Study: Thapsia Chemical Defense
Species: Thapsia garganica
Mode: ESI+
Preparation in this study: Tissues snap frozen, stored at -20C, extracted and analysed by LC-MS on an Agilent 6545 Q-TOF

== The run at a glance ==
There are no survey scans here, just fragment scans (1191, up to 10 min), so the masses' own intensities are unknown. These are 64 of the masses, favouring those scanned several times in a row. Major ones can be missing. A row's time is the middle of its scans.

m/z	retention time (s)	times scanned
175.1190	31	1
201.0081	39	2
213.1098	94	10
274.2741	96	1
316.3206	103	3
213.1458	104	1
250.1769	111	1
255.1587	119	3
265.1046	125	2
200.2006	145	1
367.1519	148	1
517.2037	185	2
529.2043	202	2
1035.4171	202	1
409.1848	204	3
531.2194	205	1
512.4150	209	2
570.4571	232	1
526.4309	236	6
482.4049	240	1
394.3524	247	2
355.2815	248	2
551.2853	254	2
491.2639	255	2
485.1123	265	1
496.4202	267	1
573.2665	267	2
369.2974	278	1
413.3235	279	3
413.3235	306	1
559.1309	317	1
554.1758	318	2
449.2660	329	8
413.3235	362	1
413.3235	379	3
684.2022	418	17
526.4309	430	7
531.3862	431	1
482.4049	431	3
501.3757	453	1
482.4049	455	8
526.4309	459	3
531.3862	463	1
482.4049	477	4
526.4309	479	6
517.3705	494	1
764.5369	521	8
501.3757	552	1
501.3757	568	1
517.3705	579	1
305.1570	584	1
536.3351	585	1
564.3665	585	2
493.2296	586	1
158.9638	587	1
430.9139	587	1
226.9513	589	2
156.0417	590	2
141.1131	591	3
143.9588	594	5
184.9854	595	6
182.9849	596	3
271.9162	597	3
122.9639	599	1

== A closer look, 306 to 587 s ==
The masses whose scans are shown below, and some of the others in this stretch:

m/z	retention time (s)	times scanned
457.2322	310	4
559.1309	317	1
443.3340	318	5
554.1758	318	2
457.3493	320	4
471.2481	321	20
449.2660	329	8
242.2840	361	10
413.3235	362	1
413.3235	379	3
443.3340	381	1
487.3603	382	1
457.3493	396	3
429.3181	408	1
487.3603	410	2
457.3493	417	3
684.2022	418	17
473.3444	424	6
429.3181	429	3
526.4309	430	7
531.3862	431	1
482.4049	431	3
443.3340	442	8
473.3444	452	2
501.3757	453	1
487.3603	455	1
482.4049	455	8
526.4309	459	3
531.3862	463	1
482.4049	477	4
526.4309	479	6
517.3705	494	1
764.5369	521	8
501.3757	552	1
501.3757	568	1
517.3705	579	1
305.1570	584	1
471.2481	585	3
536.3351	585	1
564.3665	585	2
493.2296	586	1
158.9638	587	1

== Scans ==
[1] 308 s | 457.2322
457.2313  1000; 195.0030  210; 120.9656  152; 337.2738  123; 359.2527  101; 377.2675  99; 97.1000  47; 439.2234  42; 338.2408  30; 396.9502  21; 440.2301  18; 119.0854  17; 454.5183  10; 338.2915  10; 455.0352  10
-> A weak lead: LPA 18:2, C21H39O7P, [M+Na]+.
Annotated peaks:
  97.1000 C7H13+
  119.0854 C9H11+
  195.0030 C3H9NaO6P+
  359.2527 C21H36NaO3+ loss of H3PO4
  377.2675 C21H38NaO4+ loss of HPO3
  439.2234 C21H37NaO6P+ loss of H2O
  457.2313 precursor

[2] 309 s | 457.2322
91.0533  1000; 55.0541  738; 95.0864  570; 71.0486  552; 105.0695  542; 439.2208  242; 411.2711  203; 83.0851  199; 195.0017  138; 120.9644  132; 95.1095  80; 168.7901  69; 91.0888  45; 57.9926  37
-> A weak lead: LPA 18:2, C21H39O7P, [M+Na]+. A better scan would help confirm this.
Annotated peaks:
  55.0541 C4H7+
  71.0486 C4H7O+
  83.0851 C6H11+
  91.0533 C7H7+
  95.0864 C7H11+
  105.0695 C8H9+
  195.0017 C3H9NaO6P+
  439.2208 C21H37NaO6P+ loss of H2O

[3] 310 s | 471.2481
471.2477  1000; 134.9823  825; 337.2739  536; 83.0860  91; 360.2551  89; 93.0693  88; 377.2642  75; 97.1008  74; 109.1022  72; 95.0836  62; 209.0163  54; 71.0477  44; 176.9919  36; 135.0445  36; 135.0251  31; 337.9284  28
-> Tentatively CCCCCC=CCC=CCCCCCCCC(=O)OCC(O)COP(=O)(O)OC or a related isomer (C22H41O7P, [M+Na]+).
Ranked candidates for C22H41O7P [M+Na]+:
  CCCCCC=CCC=CCCCCCCCC(=O)OCC(O)COP(=O)(O)OC: 32%
  CCCCCC=CCC=CCCCCCCCC(=O)OC(CO)COP(=O)(O)OC (in silico): 5%
  something else: 63%
Annotated peaks:
  71.0477 C4H7O+
  83.0860 C6H11+
  93.0693 C7H9+
  97.1008 C7H13+
  134.9823 CH5NaO4P+
  135.0445 C8H7O2+
  176.9919 C3H7NaO5P+
  337.2739 C21H37O3+ loss of CH4NaO4P
  377.2642 C21H38NaO4+ loss of CH3O3P
  471.2477 precursor

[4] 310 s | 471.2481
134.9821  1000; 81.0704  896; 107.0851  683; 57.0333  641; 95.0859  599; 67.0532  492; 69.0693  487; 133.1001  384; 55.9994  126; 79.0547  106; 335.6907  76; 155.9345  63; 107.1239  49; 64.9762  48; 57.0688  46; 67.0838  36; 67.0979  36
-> Ion C22H41NaO7P+, likely [M+Na]+ of C22H41O7P; structure open. Class: Glycerophospholipids. A better scan would help confirm this.
Ranked candidates for C22H41O7P [M+Na]+:
  CCCCCC=CCC=CCCCCCCCC(=O)OCC(O)COP(=O)(O)OC: 37%
  CCCCCC=CCC=CCCCCCCCC(=O)OC(CO)COP(=O)(O)OC (in silico): 4%
  something else: 59%
Annotated peaks:
  57.0333 C3H5O+
  57.0688 C4H9+
  67.0532 C5H7+
  69.0693 C5H9+
  79.0547 C6H7+
  81.0704 C6H9+
  95.0859 C7H11+
  107.0851 C8H11+
  133.1001 C10H13+
  134.9821 CH5NaO4P+

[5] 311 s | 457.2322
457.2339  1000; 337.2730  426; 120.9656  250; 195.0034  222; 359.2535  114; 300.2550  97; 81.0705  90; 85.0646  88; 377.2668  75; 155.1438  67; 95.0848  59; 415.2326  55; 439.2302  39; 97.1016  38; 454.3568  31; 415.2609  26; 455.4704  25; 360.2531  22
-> Ion formula C21H39NaO7P+; adduct and structure open.

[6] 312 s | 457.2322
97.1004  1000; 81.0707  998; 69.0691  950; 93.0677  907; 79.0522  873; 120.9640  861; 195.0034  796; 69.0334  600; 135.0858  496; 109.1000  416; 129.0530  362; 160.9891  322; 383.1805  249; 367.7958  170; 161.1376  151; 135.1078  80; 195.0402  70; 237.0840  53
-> A weak lead: LPA 18:2, C21H39O7P, [M+Na]+. A better scan would help confirm this.
Annotated peaks:
  69.0334 C4H5O+
  69.0691 C5H9+
  81.0707 C6H9+
  97.1004 C7H13+
  109.1000 C8H13+
  129.0530 C4H10NaO3+
  237.0840 C7H19NaO5P+

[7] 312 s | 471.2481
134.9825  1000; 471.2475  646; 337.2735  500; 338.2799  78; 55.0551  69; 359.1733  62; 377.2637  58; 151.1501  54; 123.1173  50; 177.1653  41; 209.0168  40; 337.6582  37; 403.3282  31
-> Tentatively CCCCCC=CCC=CCCCCCCCC(=O)OCC(O)COP(=O)(O)OC or a related isomer (C22H41O7P, [M+Na]+). Class: Glycerophospholipids.
Ranked candidates for C22H41O7P [M+Na]+:
  CCCCCC=CCC=CCCCCCCCC(=O)OCC(O)COP(=O)(O)OC: 28%
  CCCCCC=CCC=CCCCCCCCC(=O)OC(CO)COP(=O)(O)OC (in silico): 6%
  something else: 66%
Annotated peaks:
  55.0551 C4H7+
  123.1173 C9H15+
  134.9825 CH5NaO4P+
  209.0168 C4H11NaO6P+
  337.2735 C21H37O3+ loss of CH4NaO4P
  377.2637 C21H38NaO4+ loss of CH3O3P
  471.2475 precursor

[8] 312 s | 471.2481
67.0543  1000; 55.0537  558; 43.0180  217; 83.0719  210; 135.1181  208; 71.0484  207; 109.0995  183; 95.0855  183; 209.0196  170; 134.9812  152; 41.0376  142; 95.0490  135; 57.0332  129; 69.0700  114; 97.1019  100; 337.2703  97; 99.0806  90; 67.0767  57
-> Ion C22H41NaO7P+, likely [M+Na]+ of C22H41O7P; structure open. Class: Glycerophospholipids. A better scan would help confirm this.
Ranked candidates for C22H41O7P [M+Na]+:
  CCCCCC=CCC=CCCCCCCCC(=O)OCC(O)COP(=O)(O)OC: 37%
  CCCCCC=CCC=CCCCCCCCC(=O)OC(CO)COP(=O)(O)OC (in silico): 4%
  something else: 59%
Annotated peaks:
  41.0376 C3H5+
  43.0180 C2H3O+
  55.0537 C4H7+
  57.0332 C3H5O+
  67.0543 C5H7+
  69.0700 C5H9+
  71.0484 C4H7O+
  95.0490 C6H7O+
  95.0855 C7H11+
  97.1019 C7H13+
  99.0806 C6H11O+
  134.9812 CH5NaO4P+

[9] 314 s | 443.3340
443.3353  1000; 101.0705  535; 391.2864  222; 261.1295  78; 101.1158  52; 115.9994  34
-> Tentative composition C23H48NaO6+. A better scan would help confirm this.

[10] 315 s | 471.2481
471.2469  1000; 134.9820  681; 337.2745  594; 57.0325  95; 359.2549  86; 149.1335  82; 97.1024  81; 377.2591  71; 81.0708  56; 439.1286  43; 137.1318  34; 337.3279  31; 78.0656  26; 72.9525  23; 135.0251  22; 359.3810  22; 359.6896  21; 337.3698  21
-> Tentatively CCCCCC=CCC=CCCCCCCCC(=O)OCC(O)COP(=O)(O)OC or a related isomer (C22H41O7P, [M+Na]+). Class: Glycerophospholipids.
Ranked candidates for C22H41O7P [M+Na]+:
  CCCCCC=CCC=CCCCCCCCC(=O)OCC(O)COP(=O)(O)OC: 45%
  CCCCCC=CCC=CCCCCCCCC(=O)OC(CO)COP(=O)(O)OC (in silico): 6%
  something else: 49%
Annotated peaks:
  57.0325 C3H5O+
  81.0708 C6H9+
  134.9820 CH5NaO4P+
  137.1318 C10H17+
  337.2745 C21H37O3+ loss of CH4NaO4P
  359.2549 C21H36NaO3+ loss of CH5O4P
  471.2469 precursor

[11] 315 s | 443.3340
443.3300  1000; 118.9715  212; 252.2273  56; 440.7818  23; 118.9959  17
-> Tentative composition C23H48NaO6+. A better scan would help confirm this.

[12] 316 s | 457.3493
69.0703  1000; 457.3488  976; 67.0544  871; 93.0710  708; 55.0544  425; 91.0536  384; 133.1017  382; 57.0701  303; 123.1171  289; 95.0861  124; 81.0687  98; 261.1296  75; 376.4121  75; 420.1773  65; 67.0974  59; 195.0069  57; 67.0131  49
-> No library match. Formula: undetermined. By mass alone: 133.1017 C10H13+, 123.1171 C9H15+, 95.0861 C7H11+, 91.0536 C7H7+, 69.0703 C5H9+, 67.0544 C5H7+, 57.0701 C4H9+, 55.0544 C4H7+.

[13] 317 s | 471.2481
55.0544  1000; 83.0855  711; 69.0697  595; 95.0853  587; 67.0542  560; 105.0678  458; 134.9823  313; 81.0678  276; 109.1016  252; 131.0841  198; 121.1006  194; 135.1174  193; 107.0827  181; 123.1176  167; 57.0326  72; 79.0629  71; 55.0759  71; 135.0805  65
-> Tentatively CCCCCC=CCC=CCCCCCCCC(=O)OCC(O)COP(=O)(O)OC or a related isomer (C22H41O7P, [M+Na]+). Class: Glycerophospholipids. A better scan would help confirm this.
Ranked candidates for C22H41O7P [M+Na]+:
  CCCCCC=CCC=CCCCCCCCC(=O)OCC(O)COP(=O)(O)OC: 37%
  CCCCCC=CCC=CCCCCCCCC(=O)OC(CO)COP(=O)(O)OC (in silico): 4%
  something else: 59%
Annotated peaks:
  55.0544 C4H7+
  57.0326 C3H5O+
  67.0542 C5H7+
  69.0697 C5H9+
  83.0855 C6H11+
  95.0853 C7H11+
  109.1016 C8H13+
  121.1006 C9H13+
  123.1176 C9H15+
  131.0841 C10H11+
  134.9823 CH5NaO4P+
  135.0805 C9H11O+
  135.1174 C10H15+

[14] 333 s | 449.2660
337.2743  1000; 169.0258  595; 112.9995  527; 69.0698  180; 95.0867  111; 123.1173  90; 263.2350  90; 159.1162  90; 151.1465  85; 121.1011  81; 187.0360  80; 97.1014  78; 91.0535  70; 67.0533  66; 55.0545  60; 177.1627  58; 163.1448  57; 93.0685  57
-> Tentatively CCCCCC=CCC=CCCCCCCCC(=O)OCC(O)COP(=O)(O)OC or a related isomer (C22H41O7P, [M+H]+). Class: Glycerophospholipids.
Ranked candidates for C22H41O7P [M+H]+:
  CCCCCC=CCC=CCCCCCCCC(=O)OCC(O)COP(=O)(O)OC: 40%
  CCCCCC=CCC=CCCCCCCCC(=O)OC(CO)COP(=O)(O)OC (in silico): 6%
  something else: 54%
Annotated peaks:
  55.0545 C4H7+
  67.0533 C5H7+
  69.0698 C5H9+
  91.0535 C7H7+
  93.0685 C7H9+
  97.1014 C7H13+
  112.9995 CH6O4P+
  121.1011 C9H13+
  123.1173 C9H15+
  159.1162 C12H15+
  169.0258 C4H10O5P+
  177.1627 C13H21+
  187.0360 C4H12O6P+
  263.2350 C18H31O+ loss of C4H11O6P
  337.2743 C21H37O3+ loss of CH5O4P

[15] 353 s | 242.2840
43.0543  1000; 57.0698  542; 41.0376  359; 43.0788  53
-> Ion formula C16H36N+; adduct and structure open. Class: Organonitrogen compounds.
Annotated peaks:
  41.0376 C3H5+
  43.0543 C3H7+ loss of C13H29N
  57.0698 C4H9+ loss of C12H27N

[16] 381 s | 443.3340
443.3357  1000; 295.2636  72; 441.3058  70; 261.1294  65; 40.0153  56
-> Tentative composition C23H48NaO6+. A better scan would help confirm this.

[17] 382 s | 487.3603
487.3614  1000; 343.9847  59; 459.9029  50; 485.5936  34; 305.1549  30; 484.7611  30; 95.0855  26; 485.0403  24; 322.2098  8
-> Tentative composition C25H52NaO7+. A better scan would help confirm this.

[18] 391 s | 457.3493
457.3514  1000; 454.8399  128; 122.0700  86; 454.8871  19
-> Tentative composition C24H50NaO6+. A better scan would help confirm this.

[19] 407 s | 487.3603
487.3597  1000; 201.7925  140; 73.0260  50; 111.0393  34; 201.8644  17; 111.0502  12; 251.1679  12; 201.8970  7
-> Tentative composition C25H52NaO7+. A better scan would help confirm this.

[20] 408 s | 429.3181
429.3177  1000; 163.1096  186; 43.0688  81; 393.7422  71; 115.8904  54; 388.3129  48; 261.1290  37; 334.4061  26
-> Tentative composition C22H46NaO6+. A better scan would help confirm this.

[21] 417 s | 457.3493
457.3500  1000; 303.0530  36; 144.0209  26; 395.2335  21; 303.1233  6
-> Tentative composition C24H50NaO6+. A better scan would help confirm this.

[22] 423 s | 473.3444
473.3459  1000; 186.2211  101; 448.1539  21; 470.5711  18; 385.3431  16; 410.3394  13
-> Tentative composition C24H50NaO7+. A better scan would help confirm this.

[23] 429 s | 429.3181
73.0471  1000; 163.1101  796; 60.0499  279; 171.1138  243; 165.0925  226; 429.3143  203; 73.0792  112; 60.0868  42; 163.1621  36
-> Tentative composition C22H46NaO6+. A better scan would help confirm this.

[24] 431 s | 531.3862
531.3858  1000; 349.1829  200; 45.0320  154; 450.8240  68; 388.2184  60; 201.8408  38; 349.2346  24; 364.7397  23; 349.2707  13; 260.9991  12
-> Tentative composition C27H56NaO8+. This ion alone may not settle the call.

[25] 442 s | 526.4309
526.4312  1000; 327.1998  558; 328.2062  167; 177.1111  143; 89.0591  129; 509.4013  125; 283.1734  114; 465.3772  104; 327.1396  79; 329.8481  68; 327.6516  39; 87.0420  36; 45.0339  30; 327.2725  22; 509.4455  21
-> Tentative composition C27H60NO8+.
Ranked candidates for C27H56O8 [M+NH4]+:
  CCCCCCCCCCCCCOCCOCCOCCOCCOCCOCCOCCO: 14%
  CCCCCCCCCCCC(C)OCCOCCOCCOCCOCCOCCOCCO (in silico): 4%
  CC(C)CCCCCCCCCCOCCOCCOCCOCCOCCOCCOCCO: 3%
  something else: 79%
Annotated peaks:
  45.0339 C2H5O+
  283.1734 C12H27O7+
  327.1998 C14H31O8+ loss of C13H29N
  465.3772 C25H53O7+ loss of C2H7NO
  509.4013 C27H57O8+ loss of NH3
  526.4312 precursor

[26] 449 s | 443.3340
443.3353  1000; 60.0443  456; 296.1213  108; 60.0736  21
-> Tentative composition C23H48NaO6+. A better scan would help confirm this.

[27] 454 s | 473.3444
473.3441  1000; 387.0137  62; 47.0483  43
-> Tentative composition C24H50NaO7+. A better scan would help confirm this.

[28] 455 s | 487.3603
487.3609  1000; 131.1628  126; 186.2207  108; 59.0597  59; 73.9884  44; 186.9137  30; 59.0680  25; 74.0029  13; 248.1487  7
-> Tentative composition C25H52NaO7+. A better scan would help confirm this.

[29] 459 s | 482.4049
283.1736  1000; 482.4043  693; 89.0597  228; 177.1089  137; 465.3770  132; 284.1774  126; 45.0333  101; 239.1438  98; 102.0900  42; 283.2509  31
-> Ion C25H56NO7+, likely [M+NH4]+ of C25H52O7; structure open. Class: Organooxygen compounds.
Ranked candidates for C25H52O7 [M+NH4]+:
  CCCCCCCCCCCCCOCCOCCOCCOCCOCCOCCO: 22%
  CCCCCCCCCCCC(C)OCCOCCOCCOCCOCCOCCO (in silico): 10%
  something else: 68%
Annotated peaks:
  45.0333 C2H5O+
  283.1736 C12H27O7+ loss of C13H29N
  465.3770 C25H53O7+ loss of NH3
  482.4043 precursor

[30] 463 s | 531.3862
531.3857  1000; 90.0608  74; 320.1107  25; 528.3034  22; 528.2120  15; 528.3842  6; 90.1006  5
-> Ion formula C27H56NaO8+; adduct and structure open. This ion alone may not settle the call.

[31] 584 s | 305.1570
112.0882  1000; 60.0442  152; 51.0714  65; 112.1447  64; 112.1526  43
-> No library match. Formula: undetermined. By mass alone: 60.0442 C2H6NO+.

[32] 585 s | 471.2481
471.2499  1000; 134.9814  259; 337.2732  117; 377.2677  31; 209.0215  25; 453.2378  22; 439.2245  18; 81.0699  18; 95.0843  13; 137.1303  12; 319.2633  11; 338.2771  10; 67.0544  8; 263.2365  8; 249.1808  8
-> Tentatively CCCCCC=CCC=CCCCCCCCC(=O)OCC(O)COP(=O)(O)OC or a related isomer (C22H41O7P, [M+Na]+).
Ranked candidates for C22H41O7P [M+Na]+:
  CCCCCC=CCC=CCCCCCCCC(=O)OCC(O)COP(=O)(O)OC: 33%
  CCCCCC=CCC=CCCCCCCCC(=O)OC(CO)COP(=O)(O)OC (in silico): 6%
  something else: 61%
Annotated peaks:
  81.0699 C6H9+
  95.0843 C7H11+
  134.9814 CH5NaO4P+
  319.2633 C21H35O2+
  337.2732 C21H37O3+ loss of CH4NaO4P
  377.2677 C21H38NaO4+ loss of CH3O3P
  453.2378 C22H39NaO6P+ loss of H2O
  471.2499 precursor

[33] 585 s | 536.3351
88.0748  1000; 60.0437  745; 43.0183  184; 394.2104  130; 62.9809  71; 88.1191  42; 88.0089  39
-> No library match. Formula candidates: C26H51NO8P+ 0.34; C33H46NO5+ 0.16. By mass alone: 88.0748 C4H10NO+, 60.0437 C2H6NO+, 43.0183 C2H3O+.

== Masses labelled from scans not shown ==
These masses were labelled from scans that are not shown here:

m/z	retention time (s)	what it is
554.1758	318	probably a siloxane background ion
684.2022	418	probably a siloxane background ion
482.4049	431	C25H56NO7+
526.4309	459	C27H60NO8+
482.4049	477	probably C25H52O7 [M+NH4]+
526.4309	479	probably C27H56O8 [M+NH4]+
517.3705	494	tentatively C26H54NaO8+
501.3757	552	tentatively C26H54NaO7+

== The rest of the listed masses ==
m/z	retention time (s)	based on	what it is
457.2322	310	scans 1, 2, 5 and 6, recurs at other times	tentatively LPA 18:2, C21H39O7P [M+Na]+ (perhaps background, or a peak's tail)
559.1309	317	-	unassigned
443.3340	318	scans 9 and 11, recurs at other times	tentatively C23H48NaO6+ (perhaps background, or a peak's tail)
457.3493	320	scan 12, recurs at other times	unassigned (perhaps background, or a peak's tail)
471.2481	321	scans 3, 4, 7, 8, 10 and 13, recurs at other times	tentatively CCCCCC=CCC=CCCCCCCCC(=O)OCC(O)COP(=O)(O)OC or an isomer, C22H41O7P [M+Na]+ (perhaps background, or a peak's tail)
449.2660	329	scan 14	tentatively CCCCCC=CCC=CCCCCCCCC(=O)OCC(O)COP(=O)(O)OC or an isomer, C22H41O7P [M+H]+
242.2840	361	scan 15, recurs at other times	C16H36N+ (perhaps background, or a peak's tail)
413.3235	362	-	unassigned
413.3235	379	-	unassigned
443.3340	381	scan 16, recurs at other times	tentatively C23H48NaO6+ (perhaps background, or a peak's tail)
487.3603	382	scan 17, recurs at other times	tentatively C25H52NaO7+ (perhaps background, or a peak's tail)
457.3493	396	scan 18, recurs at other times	tentatively C24H50NaO6+ (perhaps background, or a peak's tail)
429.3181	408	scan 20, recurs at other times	tentatively C22H46NaO6+ (perhaps background, or a peak's tail)
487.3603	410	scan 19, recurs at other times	tentatively C25H52NaO7+ (perhaps background, or a peak's tail)
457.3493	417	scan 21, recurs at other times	tentatively C24H50NaO6+ (perhaps background, or a peak's tail)
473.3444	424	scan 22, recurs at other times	tentatively C24H50NaO7+ (perhaps background, or a peak's tail)
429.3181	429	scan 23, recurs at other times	tentatively C22H46NaO6+ (perhaps background, or a peak's tail)
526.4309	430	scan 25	tentatively C27H60NO8+
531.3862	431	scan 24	tentatively C27H56NaO8+
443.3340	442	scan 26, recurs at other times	tentatively C23H48NaO6+ (perhaps background, or a peak's tail)
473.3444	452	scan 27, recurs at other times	tentatively C24H50NaO7+ (perhaps background, or a peak's tail)
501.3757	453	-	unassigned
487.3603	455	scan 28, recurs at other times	tentatively C25H52NaO7+ (perhaps background, or a peak's tail)
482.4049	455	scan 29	probably C25H52O7 [M+NH4]+
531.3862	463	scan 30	probably C27H56NaO8+
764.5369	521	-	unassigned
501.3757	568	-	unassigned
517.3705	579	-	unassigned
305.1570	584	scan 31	unassigned
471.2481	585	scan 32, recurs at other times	tentatively CCCCCC=CCC=CCCCCCCCC(=O)OCC(O)COP(=O)(O)OC or an isomer, C22H41O7P [M+Na]+ (perhaps background, or a peak's tail)
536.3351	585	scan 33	unassigned
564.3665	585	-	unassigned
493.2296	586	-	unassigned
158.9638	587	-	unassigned